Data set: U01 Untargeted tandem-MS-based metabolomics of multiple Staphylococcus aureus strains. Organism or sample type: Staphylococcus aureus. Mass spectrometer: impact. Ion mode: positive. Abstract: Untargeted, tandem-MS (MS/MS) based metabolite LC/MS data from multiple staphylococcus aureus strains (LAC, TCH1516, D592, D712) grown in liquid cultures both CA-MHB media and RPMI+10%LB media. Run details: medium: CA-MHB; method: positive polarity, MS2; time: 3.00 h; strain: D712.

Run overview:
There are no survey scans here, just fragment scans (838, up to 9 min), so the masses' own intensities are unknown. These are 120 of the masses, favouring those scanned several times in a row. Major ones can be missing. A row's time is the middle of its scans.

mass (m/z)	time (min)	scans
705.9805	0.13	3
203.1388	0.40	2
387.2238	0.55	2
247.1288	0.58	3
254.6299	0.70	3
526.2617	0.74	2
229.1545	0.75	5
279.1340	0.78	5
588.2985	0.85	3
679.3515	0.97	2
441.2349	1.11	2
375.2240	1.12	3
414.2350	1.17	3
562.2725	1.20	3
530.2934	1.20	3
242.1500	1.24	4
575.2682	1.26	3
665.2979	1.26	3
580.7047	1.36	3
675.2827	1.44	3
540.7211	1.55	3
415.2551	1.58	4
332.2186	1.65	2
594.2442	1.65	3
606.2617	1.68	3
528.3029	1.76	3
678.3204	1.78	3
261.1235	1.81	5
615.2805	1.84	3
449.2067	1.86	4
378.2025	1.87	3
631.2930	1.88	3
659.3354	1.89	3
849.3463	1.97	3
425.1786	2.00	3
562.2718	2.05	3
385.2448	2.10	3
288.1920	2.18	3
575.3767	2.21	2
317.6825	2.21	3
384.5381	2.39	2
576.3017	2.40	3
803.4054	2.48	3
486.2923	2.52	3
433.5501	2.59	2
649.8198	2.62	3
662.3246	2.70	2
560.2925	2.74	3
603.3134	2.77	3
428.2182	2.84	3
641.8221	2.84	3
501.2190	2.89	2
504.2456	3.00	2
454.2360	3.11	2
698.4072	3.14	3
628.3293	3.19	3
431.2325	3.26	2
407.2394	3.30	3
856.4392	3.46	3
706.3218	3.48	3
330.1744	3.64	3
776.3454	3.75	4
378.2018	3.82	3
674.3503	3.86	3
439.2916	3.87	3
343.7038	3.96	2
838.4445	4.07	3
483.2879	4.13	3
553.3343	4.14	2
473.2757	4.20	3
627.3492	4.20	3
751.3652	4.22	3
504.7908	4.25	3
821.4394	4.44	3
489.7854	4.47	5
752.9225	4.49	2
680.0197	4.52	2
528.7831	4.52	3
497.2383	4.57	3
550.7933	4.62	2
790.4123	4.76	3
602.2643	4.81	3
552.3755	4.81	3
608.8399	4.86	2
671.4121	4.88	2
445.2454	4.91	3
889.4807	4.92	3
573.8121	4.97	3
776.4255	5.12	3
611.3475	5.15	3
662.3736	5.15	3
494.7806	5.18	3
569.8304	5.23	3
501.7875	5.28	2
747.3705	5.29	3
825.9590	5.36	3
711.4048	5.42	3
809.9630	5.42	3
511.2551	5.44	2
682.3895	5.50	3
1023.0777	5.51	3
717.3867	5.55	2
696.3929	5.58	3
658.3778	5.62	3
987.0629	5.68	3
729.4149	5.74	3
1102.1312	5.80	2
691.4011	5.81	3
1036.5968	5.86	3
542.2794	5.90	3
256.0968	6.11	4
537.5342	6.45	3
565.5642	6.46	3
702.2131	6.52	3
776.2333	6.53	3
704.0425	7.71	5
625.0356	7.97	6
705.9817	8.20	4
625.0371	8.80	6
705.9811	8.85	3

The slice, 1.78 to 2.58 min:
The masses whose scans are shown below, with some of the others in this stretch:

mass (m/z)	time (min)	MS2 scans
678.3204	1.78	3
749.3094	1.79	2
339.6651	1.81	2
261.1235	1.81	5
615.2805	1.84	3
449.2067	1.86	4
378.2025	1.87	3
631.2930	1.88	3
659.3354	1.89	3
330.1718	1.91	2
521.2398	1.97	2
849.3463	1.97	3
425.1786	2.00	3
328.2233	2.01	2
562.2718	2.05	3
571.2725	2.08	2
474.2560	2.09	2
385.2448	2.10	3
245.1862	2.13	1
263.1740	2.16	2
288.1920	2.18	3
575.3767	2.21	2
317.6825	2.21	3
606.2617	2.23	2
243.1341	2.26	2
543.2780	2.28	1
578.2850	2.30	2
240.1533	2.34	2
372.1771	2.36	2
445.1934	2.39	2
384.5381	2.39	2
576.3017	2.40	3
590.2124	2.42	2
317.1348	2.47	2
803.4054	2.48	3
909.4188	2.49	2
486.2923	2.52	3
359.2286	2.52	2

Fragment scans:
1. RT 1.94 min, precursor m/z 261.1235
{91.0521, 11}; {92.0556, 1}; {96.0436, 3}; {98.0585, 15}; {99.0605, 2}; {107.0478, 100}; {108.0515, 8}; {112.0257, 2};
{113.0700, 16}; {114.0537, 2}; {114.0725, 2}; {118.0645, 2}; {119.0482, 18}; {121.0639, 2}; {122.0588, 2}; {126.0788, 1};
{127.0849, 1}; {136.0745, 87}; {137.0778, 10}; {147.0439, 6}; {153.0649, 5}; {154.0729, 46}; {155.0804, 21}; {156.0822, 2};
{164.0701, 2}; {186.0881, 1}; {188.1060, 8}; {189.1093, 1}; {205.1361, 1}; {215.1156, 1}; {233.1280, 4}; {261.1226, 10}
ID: C14H16N2O3, seen as [M+H]+. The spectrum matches cyclo(tyrosyl-prolyl), O=C1NC(Cc2ccc(O)cc2)C(=O)N2CCCC12 (MSI level 2).
Peak formulas, by exact mass: 96.0436 C5H6NO+ | 98.0585 C5H8NO+ | 107.0478 C7H7O+ hydroxybenzyl | 113.0700 C5H9N2O+ | 114.0537 C5H8NO2+ | 118.0645 C8H8N+ | 119.0482 C8H7O+ | 121.0639 C8H9O+ | 122.0588 C7H8NO+ | 127.0849 C6H11N2O+ | 136.0745 C8H10NO+ tyrosine immonium | 147.0439 C9H7O2+ | 153.0649 C7H9N2O2+ (piece *C1NC(=O)C2CCCN2C1=O) | 155.0804 C7H11N2O2+ (piece *C1NC(=O)C2CCCN2C1=O) | 164.0701 C9H10NO2+ | 188.1060 C12H14NO+ | 233.1280 C13H17N2O2+ | 261.1226 C14H17N2O3+ precursor

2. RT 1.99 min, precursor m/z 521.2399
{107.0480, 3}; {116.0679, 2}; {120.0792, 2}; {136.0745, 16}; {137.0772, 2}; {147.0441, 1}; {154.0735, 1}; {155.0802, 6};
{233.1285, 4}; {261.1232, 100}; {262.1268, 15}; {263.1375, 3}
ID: Ion formula C28H33N4O6+; adduct and structure open.
Peak formulas, by exact mass: 136.0745 C8H10NO+ | 155.0802 C7H11N2O2+ | 233.1285 C13H17N2O2+ | 261.1232 C14H17N2O3+

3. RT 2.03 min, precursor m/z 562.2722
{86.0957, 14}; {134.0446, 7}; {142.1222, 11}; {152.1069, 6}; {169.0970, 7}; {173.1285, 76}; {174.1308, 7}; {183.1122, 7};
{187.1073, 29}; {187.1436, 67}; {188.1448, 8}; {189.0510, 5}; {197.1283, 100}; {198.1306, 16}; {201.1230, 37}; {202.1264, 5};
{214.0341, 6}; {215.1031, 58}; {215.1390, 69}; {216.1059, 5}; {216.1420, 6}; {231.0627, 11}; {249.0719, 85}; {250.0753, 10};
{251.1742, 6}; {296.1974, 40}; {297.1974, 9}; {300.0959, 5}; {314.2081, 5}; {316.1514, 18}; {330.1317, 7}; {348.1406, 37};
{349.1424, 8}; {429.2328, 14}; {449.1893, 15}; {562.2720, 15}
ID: C23H40N5O11+; most likely C23H39N5O11 as [M+H]+. No structure assigned.
Peak formulas, by exact mass: 86.0957 C5H12N+ | 142.1222 C8H16NO+ | 152.1069 C9H14NO+ | 169.0970 C8H13N2O2+ | 173.1285 C8H17N2O2+ | 183.1122 C9H15N2O2+ | 187.1073 C8H15N2O3+ | 187.1436 C9H19N2O2+ | 189.0510 C6H9N2O5+ | 197.1283 C10H17N2O2+ | 201.1230 C9H17N2O3+ | 215.1031 C9H15N2O4+ | 215.1390 C10H19N2O3+ | 249.0719 C8H13N2O7+ | 251.1742 C14H23N2O2+ | 300.0959 C15H14N3O4+ | 316.1514 C13H22N3O6+ | 348.1406 C13H22N3O8+ | 562.2720 C23H40N5O11+ precursor

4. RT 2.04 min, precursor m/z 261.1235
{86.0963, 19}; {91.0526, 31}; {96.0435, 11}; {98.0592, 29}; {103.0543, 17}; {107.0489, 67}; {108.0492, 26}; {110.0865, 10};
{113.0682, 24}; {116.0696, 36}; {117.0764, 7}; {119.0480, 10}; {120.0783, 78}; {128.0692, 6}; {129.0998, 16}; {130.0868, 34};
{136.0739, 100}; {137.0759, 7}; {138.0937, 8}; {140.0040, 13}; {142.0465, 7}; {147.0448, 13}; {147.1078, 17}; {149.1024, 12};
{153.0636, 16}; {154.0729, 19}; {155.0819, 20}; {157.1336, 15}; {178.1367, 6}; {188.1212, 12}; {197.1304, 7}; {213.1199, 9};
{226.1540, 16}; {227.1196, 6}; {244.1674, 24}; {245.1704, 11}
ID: Ion formula C14H17N2O3+; adduct and structure open.
Peak formulas, by exact mass: 86.0963 C5H12N+ | 91.0526 C7H7+ | 96.0435 C5H6NO+ | 98.0592 C5H8NO+ | 103.0543 C8H7+ | 107.0489 C7H7O+ | 116.0696 C5H10NO2+ | 119.0480 C8H7O+ | 128.0692 C6H10NO2+ | 130.0868 C6H12NO2+ | 136.0739 C8H10NO+ | 155.0819 C7H11N2O2+

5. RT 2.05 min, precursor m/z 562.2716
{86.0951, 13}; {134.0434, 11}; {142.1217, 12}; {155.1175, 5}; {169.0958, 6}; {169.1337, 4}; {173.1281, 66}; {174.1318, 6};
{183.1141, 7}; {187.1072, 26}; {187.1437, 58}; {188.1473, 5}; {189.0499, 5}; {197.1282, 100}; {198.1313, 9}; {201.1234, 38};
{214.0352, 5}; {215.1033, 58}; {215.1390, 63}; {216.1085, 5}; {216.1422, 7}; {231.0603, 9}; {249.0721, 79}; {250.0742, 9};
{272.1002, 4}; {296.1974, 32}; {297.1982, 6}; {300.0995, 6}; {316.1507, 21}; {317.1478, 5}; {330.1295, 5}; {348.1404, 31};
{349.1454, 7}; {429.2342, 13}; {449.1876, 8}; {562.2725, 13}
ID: C23H40N5O11+; most likely C23H39N5O11 as [M+H]+. No structure assigned.
Peak formulas, by exact mass: 86.0951 C5H12N+ | 134.0434 C4H8NO4+ | 142.1217 C8H16NO+ | 155.1175 C8H15N2O+ | 169.0958 C8H13N2O2+ | 169.1337 C9H17N2O+ | 173.1281 C8H17N2O2+ | 187.1072 C8H15N2O3+ | 187.1437 C9H19N2O2+ | 189.0499 C6H9N2O5+ | 197.1282 C10H17N2O2+ | 201.1234 C9H17N2O3+ | 215.1033 C9H15N2O4+ | 215.1390 C10H19N2O3+ | 231.0603 C8H11N2O6+ | 249.0721 C8H13N2O7+ | 272.1002 C14H14N3O3+ | 300.0995 C20H14NO2+ | 316.1507 C13H22N3O6+ | 330.1295 C13H20N3O7+ | 348.1404 C13H22N3O8+ | 562.2725 C23H40N5O11+ precursor

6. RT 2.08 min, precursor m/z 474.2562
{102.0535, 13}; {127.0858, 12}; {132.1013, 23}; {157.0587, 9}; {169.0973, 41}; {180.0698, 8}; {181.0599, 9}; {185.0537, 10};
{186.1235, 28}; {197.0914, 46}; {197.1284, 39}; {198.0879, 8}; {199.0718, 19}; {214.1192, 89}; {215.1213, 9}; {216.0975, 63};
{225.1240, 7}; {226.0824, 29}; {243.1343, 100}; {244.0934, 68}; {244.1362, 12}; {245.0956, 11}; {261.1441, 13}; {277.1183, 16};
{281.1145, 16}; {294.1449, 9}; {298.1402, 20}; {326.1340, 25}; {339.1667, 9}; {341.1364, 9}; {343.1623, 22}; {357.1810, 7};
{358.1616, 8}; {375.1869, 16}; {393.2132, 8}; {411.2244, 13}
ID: C20H36N5O8+; most likely C20H35N5O8 as [M+H]+. No structure assigned.
Peak formulas, by exact mass: 102.0535 C4H8NO2+ | 127.0858 C6H11N2O+ | 132.1013 C6H14NO2+ | 169.0973 C8H13N2O2+ | 181.0599 C8H9N2O3+ | 185.0537 C7H9N2O4+ | 186.1235 C8H16N3O2+ | 197.0914 C9H13N2O3+ | 197.1284 C10H17N2O2+ | 199.0718 C8H11N2O4+ | 216.0975 C8H14N3O4+ | 225.1240 C11H17N2O3+ | 243.1343 C11H19N2O4+ | 261.1441 C11H21N2O5+ | 326.1340 C14H20N3O6+ | 339.1667 C15H23N4O5+ | 375.1869 C15H27N4O7+ | 393.2132 C19H29N4O5+ | 411.2244 C19H31N4O6+
Structure candidates for C20H35N5O8 [M+H]+, most likely first: 11% CC(C)CC(NC(=O)C(CCC(=O)O)NC(=O)C(CC(N)=O)NC(=O)C(N)C(C)C)C(=O)O (in silico) | 4% CCC(C)C(NC(=O)C(CCC(=O)O)NC(=O)C(CC(N)=O)NC(=O)C(N)C(C)C)C(=O)O (in silico) | 85% other

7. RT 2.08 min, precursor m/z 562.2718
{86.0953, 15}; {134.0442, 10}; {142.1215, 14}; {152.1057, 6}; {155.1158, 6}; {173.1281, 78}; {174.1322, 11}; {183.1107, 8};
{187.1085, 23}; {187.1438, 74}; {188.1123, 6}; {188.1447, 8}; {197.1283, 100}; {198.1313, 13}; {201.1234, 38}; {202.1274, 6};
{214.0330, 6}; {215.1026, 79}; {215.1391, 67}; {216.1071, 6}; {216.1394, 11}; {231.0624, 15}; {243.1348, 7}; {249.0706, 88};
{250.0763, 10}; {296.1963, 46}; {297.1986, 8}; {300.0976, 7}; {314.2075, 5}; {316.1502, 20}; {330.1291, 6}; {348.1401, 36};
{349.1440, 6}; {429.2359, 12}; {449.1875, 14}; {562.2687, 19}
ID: C23H40N5O11+; most likely C23H39N5O11 as [M+H]+. No structure assigned.
Peak formulas, by exact mass: 86.0953 C5H12N+ | 142.1215 C8H16NO+ | 152.1057 C9H14NO+ | 173.1281 C8H17N2O2+ | 187.1438 C9H19N2O2+ | 197.1283 C10H17N2O2+ | 201.1234 C9H17N2O3+ | 215.1026 C9H15N2O4+ | 215.1391 C10H19N2O3+ | 296.1963 C15H26N3O3+ | 300.0976 C15H14N3O4+ | 316.1502 C13H22N3O6+ | 330.1291 C13H20N3O7+ | 348.1401 C13H22N3O8+ | 562.2687 C23H40N5O11+ precursor

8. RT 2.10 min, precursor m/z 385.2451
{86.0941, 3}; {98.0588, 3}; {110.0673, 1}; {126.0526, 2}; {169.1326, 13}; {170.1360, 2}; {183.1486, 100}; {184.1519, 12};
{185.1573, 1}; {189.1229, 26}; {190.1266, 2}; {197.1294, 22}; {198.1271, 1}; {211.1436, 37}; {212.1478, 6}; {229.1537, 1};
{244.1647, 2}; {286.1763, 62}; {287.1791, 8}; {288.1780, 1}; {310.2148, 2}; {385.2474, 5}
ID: C18H33N4O5+; most likely C18H32N4O5 as [M+H]+. No structure assigned.
Peak formulas, by exact mass: 169.1326 C9H17N2O+ | 183.1486 C10H19N2O+ | 189.1229 C8H17N2O3+ | 211.1436 C11H19N2O2+
Structure candidates for C18H32N4O5 [M+H]+, most likely first: 17% CC(C)CC(NC(=O)C1CCCN1C(=O)C(N)C(C)C)C(=O)NCC(=O)O (in silico) | 5% CCC(C)C(NC(=O)C1CCCN1C(=O)C(N)C(C)C)C(=O)NCC(=O)O (in silico) | 78% other

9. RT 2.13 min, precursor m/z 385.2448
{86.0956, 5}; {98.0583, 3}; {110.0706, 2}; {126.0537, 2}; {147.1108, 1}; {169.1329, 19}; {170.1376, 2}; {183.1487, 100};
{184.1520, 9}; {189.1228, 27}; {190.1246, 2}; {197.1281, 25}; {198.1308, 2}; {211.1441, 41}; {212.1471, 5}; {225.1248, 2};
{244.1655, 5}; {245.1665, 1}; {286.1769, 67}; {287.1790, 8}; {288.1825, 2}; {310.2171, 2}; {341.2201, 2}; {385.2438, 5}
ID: C18H33N4O5+; most likely C18H32N4O5 as [M+H]+. No structure assigned.
Peak formulas, by exact mass: 86.0956 C5H12N+ | 169.1329 C9H17N2O+ | 183.1487 C10H19N2O+ | 189.1228 C8H17N2O3+ | 197.1281 C10H17N2O2+ | 211.1441 C11H19N2O2+ | 244.1655 C11H22N3O3+ | 385.2438 C18H33N4O5+ precursor
Structure candidates for C18H32N4O5 [M+H]+, most likely first: 17% CC(C)CC(NC(=O)C1CCCN1C(=O)C(N)C(C)C)C(=O)NCC(=O)O (in silico) | 5% CCC(C)C(NC(=O)C1CCCN1C(=O)C(N)C(C)C)C(=O)NCC(=O)O (in silico) | 78% other

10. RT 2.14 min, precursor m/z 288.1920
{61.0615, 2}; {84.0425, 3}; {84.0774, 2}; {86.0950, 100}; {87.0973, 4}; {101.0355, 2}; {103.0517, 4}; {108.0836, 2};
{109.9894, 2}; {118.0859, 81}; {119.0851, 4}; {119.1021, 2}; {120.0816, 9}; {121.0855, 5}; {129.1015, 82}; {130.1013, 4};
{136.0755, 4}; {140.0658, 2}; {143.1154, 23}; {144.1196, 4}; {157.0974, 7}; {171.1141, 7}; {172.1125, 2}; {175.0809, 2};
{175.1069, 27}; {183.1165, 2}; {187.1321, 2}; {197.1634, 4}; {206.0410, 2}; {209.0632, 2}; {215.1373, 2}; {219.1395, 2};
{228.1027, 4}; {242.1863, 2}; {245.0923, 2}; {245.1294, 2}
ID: C13H26N3O4+; most likely C13H25N3O4 as [M+H]+. No structure assigned. Likely class: Polypeptides.
Peak formulas, by exact mass: 86.0950 C5H12N+ | 118.0859 C5H12NO2+ | 120.0816 C8H10N+ | 129.1015 C6H13N2O+ | 157.0974 C7H13N2O2+ | 175.1069 C7H15N2O3+
Structure candidates for C13H25N3O4 [M+H]+, most likely first: 13% Ile-Gly-Val, CCC(C)C(N)C(=O)NCC(=O)NC(C(=O)O)C(C)C | 11% Leu-Gly-Val, CC(C)CC(N)C(=O)NCC(=O)NC(C(=O)O)C(C)C | 76% other

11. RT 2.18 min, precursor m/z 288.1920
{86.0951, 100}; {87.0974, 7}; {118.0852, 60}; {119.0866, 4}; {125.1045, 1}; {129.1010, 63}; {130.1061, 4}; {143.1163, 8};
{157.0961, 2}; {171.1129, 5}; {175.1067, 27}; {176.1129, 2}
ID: C13H26N3O4+; most likely C13H25N3O4 as [M+H]+. No structure assigned.
Peak formulas, by exact mass: 86.0951 C5H12N+ | 118.0852 C5H12NO2+ | 129.1010 C6H13N2O+ | 143.1163 C7H15N2O+ | 171.1129 C8H15N2O2+ | 175.1067 C7H15N2O3+
Structure candidates for C13H25N3O4 [M+H]+, most likely first: 10% Gly-Val-Leu, CC(C)CC(NC(=O)C(NC(=O)CN)C(C)C)C(=O)O | 8% Gly-Leu-Val, CC(C)CC(NC(=O)CN)C(=O)NC(C(=O)O)C(C)C | 7% Leu-Gly-Val, CC(C)CC(N)C(=O)NCC(=O)NC(C(=O)O)C(C)C | 6% Gly-Ile-Val, CCC(C)C(NC(=O)CN)C(=O)NC(C(=O)O)C(C)C | 5% Gly-Val-Ile, CCC(C)C(NC(=O)C(NC(=O)CN)C(C)C)C(=O)O | 64% other

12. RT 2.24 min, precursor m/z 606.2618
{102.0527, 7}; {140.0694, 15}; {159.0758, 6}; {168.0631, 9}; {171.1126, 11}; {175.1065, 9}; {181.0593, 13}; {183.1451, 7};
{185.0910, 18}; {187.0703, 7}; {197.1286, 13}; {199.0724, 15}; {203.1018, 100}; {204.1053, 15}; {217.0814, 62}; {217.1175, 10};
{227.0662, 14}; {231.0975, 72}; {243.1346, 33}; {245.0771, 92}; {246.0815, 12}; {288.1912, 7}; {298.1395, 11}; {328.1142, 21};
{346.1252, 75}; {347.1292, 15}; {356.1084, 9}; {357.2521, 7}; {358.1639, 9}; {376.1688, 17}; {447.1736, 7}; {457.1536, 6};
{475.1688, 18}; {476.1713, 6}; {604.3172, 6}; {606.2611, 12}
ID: C24H40N5O13+; most likely C24H39N5O13 as [M+H]+. No structure assigned. Likely class: Carboxylic acids and derivatives.
Peak formulas, by exact mass: 140.0694 C7H10NO2+ | 159.0758 C6H11N2O3+ | 171.1126 C8H15N2O2+ | 175.1065 C7H15N2O3+ | 181.0593 C8H9N2O3+ | 185.0910 C8H13N2O3+ | 187.0703 C7H11N2O4+ | 197.1286 C10H17N2O2+ | 203.1018 C8H15N2O4+ | 217.0814 C8H13N2O5+ | 217.1175 C9H17N2O4+ | 227.0662 C9H11N2O5+ | 231.0975 C9H15N2O5+ | 245.0771 C9H13N2O6+ | 288.1912 C13H26N3O4+ | 298.1395 C13H20N3O5+ | 346.1252 C13H20N3O8+ | 356.1084 C14H18N3O8+ | 357.2521 C22H33N2O2+ | 457.1536 C18H25N4O10+ | 606.2611 C24H40N5O13+ precursor
Structure candidates for C24H39N5O13 [M+H]+, most likely first: 6% CCC(C)C(NC(=O)C(CCC(=O)O)NC(=O)C(CC(=O)O)NC(=O)C(CCC(=O)O)NC(=O)C(N)C(C)O)C(=O)O (in silico) | 4% CC(C)CC(NC(=O)C(CCC(=O)O)NC(=O)C(CC(=O)O)NC(=O)C(CCC(=O)O)NC(=O)C(N)C(C)O)C(=O)O (in silico) | 90% other

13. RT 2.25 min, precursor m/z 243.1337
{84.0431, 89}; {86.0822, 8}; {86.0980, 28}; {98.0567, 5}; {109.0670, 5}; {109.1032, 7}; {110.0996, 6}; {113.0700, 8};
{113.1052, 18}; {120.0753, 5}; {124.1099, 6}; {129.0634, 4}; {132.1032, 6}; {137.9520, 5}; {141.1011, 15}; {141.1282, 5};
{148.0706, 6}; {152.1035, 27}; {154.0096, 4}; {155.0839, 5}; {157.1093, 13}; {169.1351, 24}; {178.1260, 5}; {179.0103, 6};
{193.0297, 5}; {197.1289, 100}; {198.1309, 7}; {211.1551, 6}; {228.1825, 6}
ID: C11H19N2O4+; most likely C11H18N2O4 as [M+H]+. No structure assigned.
Peak formulas, by exact mass: 84.0431 C4H6NO+ | 113.0700 C5H9N2O+ | 141.1011 C7H13N2O+ | 197.1289 C10H17N2O2+
Structure candidates for C11H18N2O4 [M+H]+, most likely first: 21% Pyroglutamylleucine, CC(C)CC(NC(=O)C1CCC(=O)N1)C(=O)O | 5% PyroglutamylIsoleucine, CCC(C)C(NC(=O)C1CCC(=O)N1)C(=O)O | 74% other

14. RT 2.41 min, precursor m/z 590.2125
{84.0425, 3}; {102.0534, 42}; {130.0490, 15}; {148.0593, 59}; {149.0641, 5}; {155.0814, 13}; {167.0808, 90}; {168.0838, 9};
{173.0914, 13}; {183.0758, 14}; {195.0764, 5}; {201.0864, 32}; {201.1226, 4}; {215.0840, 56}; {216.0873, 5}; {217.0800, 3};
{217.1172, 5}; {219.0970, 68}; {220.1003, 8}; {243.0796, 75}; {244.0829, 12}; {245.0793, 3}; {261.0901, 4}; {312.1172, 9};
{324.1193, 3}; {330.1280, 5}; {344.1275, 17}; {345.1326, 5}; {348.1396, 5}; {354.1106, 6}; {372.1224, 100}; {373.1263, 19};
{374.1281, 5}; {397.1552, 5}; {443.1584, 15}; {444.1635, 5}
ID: C23H36N5O11S+; most likely C23H35N5O11S as [M+H]+. No structure assigned. Likely class: Polypeptides.
Peak formulas, by exact mass: 102.0534 C4H8NO2+ | 130.0490 C5H8NO3+ | 148.0593 C5H10NO4+ | 155.0814 C7H11N2O2+ | 167.0808 C8H11N2O2+ | 173.0914 C7H13N2O3+ | 183.0758 C8H11N2O3+ | 195.0764 C9H11N2O3+ | 201.0864 C8H13N2O4+ | 201.1226 C9H17N2O3+ | 217.1172 C9H17N2O4+ | 219.0970 C8H15N2O5+
Structure candidates for C23H35N5O11S [M+H]+, most likely first: 23% CSCCC(NC(=O)C1CCC(=O)N1)C(=O)NC(CCC(=O)O)C(=O)NC(C)C(=O)NC(CCC(=O)O)C(=O)O (in silico) | 77% other

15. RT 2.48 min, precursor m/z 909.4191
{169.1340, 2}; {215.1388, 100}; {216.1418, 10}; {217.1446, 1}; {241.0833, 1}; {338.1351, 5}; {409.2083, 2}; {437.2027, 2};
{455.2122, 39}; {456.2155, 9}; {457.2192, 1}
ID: Ion formula C40H61N8O16+; adduct and structure open.
Peak formulas, by exact mass: 215.1388 C10H19N2O3+
Structure candidates for C20H30N4O8 [2M+H]+, most likely first: 21% CC(C)C(NC(=O)C1CCCN1C(=O)C(CCC(=O)O)NC(=O)C1CCC(=O)N1)C(=O)O (in silico) | 79% other

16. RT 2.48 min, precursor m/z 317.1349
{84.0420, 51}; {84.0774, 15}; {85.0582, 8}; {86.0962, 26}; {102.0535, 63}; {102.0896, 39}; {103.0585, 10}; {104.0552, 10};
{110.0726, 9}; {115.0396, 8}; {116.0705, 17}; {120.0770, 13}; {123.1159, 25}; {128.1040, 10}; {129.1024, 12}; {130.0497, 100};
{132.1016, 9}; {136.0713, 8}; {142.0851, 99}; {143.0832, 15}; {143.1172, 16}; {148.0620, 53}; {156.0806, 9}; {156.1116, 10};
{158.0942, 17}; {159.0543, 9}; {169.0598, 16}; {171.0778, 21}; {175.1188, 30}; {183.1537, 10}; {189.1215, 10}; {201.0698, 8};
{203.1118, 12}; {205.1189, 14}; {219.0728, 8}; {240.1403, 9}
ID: C13H21N2O7+; most likely C13H20N2O7 as [M+H]+. No structure assigned.
Peak formulas, by exact mass: 86.0962 C5H12N+ | 102.0535 C4H8NO2+ | 102.0896 C5H12NO+ | 115.0396 C5H7O3+ | 116.0705 C5H10NO2+ | 123.1159 C9H15+ | 129.1024 C6H13N2O+ | 130.0497 C5H8NO3+ | 132.1016 C6H14NO2+ | 142.0851 C7H12NO2+ | 143.1172 C7H15N2O+ | 156.0806 C11H10N+ | 158.0942 C11H12N+ | 159.0543 C9H7N2O+ | 169.0598 C7H9N2O3+ | 189.1215 C8H17N2O3+ | 201.0698 C4H13N2O7+ | 205.1189 C8H17N2O4+

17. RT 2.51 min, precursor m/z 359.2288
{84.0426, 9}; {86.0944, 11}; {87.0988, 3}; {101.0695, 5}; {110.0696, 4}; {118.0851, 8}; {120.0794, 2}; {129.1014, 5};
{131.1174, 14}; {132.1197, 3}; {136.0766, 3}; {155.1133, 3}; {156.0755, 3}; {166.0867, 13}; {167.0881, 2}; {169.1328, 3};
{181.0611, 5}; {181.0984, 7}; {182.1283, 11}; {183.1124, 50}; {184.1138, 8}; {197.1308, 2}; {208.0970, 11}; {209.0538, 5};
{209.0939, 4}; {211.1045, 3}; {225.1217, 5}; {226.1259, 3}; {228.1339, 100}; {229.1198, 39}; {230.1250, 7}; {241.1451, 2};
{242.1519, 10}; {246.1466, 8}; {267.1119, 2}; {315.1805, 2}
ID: C16H31N4O5+; most likely C16H30N4O5 as [M+H]+. No structure assigned. Likely class: Carboxylic acids and derivatives.
Peak formulas, by exact mass: 101.0695 C4H9N2O+ | 110.0696 C5H8N3+ | 118.0851 C5H12NO2+ | 129.1014 C6H13N2O+ | 131.1174 C6H15N2O+ | 166.0867 C9H12NO2+ | 181.0611 C8H9N2O3+ | 182.1283 C9H16N3O+ | 183.1124 C9H15N2O2+ | 225.1217 C11H17N2O3+ | 228.1339 C10H18N3O3+ | 246.1466 C15H20NO2+
Structure candidates for C16H30N4O5 [M+H]+, most likely first: 18% Ile-Gln-Val, CCC(C)C(N)C(=O)NC(CCC(N)=O)C(=O)NC(C(=O)O)C(C)C | 9% Leu-Gln-Val, CC(C)CC(N)C(=O)NC(CCC(N)=O)C(=O)NC(C(=O)O)C(C)C | 73% other

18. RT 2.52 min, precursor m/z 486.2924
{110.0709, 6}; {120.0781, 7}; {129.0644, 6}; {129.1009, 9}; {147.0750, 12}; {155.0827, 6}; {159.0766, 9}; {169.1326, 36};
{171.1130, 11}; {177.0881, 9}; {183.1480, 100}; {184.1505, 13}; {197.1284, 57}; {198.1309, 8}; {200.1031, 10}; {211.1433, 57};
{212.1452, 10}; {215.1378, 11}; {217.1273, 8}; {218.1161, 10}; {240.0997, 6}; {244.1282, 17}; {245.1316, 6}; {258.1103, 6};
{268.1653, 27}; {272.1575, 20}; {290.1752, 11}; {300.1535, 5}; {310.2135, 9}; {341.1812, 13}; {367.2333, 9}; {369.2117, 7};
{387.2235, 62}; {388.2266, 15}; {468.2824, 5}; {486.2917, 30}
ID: C22H40N5O7+; most likely C22H39N5O7 as [M+H]+. No structure assigned.
Peak formulas, by exact mass: 110.0709 C5H8N3+ | 129.0644 C5H9N2O2+ | 129.1009 C6H13N2O+ | 147.0750 C5H11N2O3+ | 159.0766 C6H11N2O3+ | 169.1326 C9H17N2O+ | 171.1130 C8H15N2O2+ | 183.1480 C10H19N2O+ | 197.1284 C10H17N2O2+ | 211.1433 C11H19N2O2+ | 215.1378 C10H19N2O3+ | 217.1273 C8H17N4O3+ | 218.1161 C13H16NO2+ | 240.0997 C15H14NO2+ | 244.1282 C10H18N3O4+ | 258.1103 C15H16NO3+ | 268.1653 C13H22N3O3+ | 272.1575 C12H22N3O4+ | 290.1752 C17H24NO3+ | 300.1535 C13H22N3O5+ | 341.1812 C15H25N4O5+ | 367.2333 C18H31N4O4+ | 369.2117 C17H29N4O5+ | 387.2235 C17H31N4O6+ | 468.2824 C22H38N5O6+ | 486.2917 C22H40N5O7+ precursor

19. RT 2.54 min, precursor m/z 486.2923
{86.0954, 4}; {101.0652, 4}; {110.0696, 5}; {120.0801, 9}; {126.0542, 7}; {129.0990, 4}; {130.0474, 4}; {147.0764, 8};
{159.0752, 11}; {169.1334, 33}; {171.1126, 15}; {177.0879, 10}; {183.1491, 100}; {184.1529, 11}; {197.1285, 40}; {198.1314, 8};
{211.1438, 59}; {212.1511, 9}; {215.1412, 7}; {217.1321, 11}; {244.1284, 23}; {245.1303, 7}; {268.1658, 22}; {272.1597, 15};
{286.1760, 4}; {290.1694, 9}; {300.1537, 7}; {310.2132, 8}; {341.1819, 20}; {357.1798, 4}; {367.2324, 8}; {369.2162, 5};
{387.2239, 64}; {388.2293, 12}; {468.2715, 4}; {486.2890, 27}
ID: C22H40N5O7+; most likely C22H39N5O7 as [M+H]+. No structure assigned.
Peak formulas, by exact mass: 86.0954 C5H12N+ | 110.0696 C5H8N3+ | 120.0801 C8H10N+ | 126.0542 C6H8NO2+ | 147.0764 C5H11N2O3+ | 159.0752 C6H11N2O3+ | 169.1334 C9H17N2O+ | 171.1126 C8H15N2O2+ | 183.1491 C10H19N2O+ | 197.1285 C10H17N2O2+ | 211.1438 C11H19N2O2+ | 215.1412 C15H19O+ | 217.1321 C13H17N2O+ | 244.1284 C10H18N3O4+ | 272.1597 C12H22N3O4+ | 290.1694 C12H24N3O5+ | 300.1537 C13H22N3O5+ | 367.2324 C18H31N4O4+ | 387.2239 C17H31N4O6+ | 486.2890 C22H40N5O7+ precursor

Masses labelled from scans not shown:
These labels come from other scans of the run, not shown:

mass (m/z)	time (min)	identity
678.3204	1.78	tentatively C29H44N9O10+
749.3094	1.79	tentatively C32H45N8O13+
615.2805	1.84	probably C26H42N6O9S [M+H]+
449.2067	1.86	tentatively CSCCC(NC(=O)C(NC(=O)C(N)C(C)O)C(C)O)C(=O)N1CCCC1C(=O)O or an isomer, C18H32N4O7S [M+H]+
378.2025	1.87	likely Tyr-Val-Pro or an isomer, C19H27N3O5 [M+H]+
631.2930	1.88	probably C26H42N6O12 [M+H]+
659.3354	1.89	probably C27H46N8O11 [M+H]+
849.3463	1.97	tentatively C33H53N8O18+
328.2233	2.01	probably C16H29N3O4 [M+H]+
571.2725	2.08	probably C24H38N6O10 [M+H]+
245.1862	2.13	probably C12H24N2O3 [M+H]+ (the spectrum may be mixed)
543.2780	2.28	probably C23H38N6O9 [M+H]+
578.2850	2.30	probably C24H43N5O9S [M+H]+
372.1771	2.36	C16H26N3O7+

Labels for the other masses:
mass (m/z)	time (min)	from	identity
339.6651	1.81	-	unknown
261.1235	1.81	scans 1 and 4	putatively cyclo(tyrosyl-prolyl), C14H16N2O3 [M+H]+
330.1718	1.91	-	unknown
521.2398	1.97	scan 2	C28H33N4O6+
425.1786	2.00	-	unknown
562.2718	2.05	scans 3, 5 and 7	probably C23H39N5O11 [M+H]+
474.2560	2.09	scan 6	probably C20H35N5O8 [M+H]+
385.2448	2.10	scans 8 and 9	probably C18H32N4O5 [M+H]+
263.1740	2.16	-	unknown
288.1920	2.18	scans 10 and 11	probably C13H25N3O4 [M+H]+
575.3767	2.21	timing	probably [2M+H]+ of the molecule that gives 288.1920 (C13H25N3O4)
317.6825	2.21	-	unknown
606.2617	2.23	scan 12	probably C24H39N5O13 [M+H]+
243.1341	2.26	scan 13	probably C11H18N2O4 [M+H]+
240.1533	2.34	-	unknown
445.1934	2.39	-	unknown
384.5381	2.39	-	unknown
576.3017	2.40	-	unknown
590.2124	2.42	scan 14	probably C23H35N5O11S [M+H]+
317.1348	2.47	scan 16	probably C13H20N2O7 [M+H]+
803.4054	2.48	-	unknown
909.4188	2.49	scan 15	C40H61N8O16+
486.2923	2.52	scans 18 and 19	probably C22H39N5O7 [M+H]+
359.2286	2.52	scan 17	probably C16H30N4O5 [M+H]+

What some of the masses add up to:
- At 2.18 min, 2 masses probably come from one molecule, C13H25N3O4: 288.1920 [M+H]+ and 575.3767 [2M+H]+.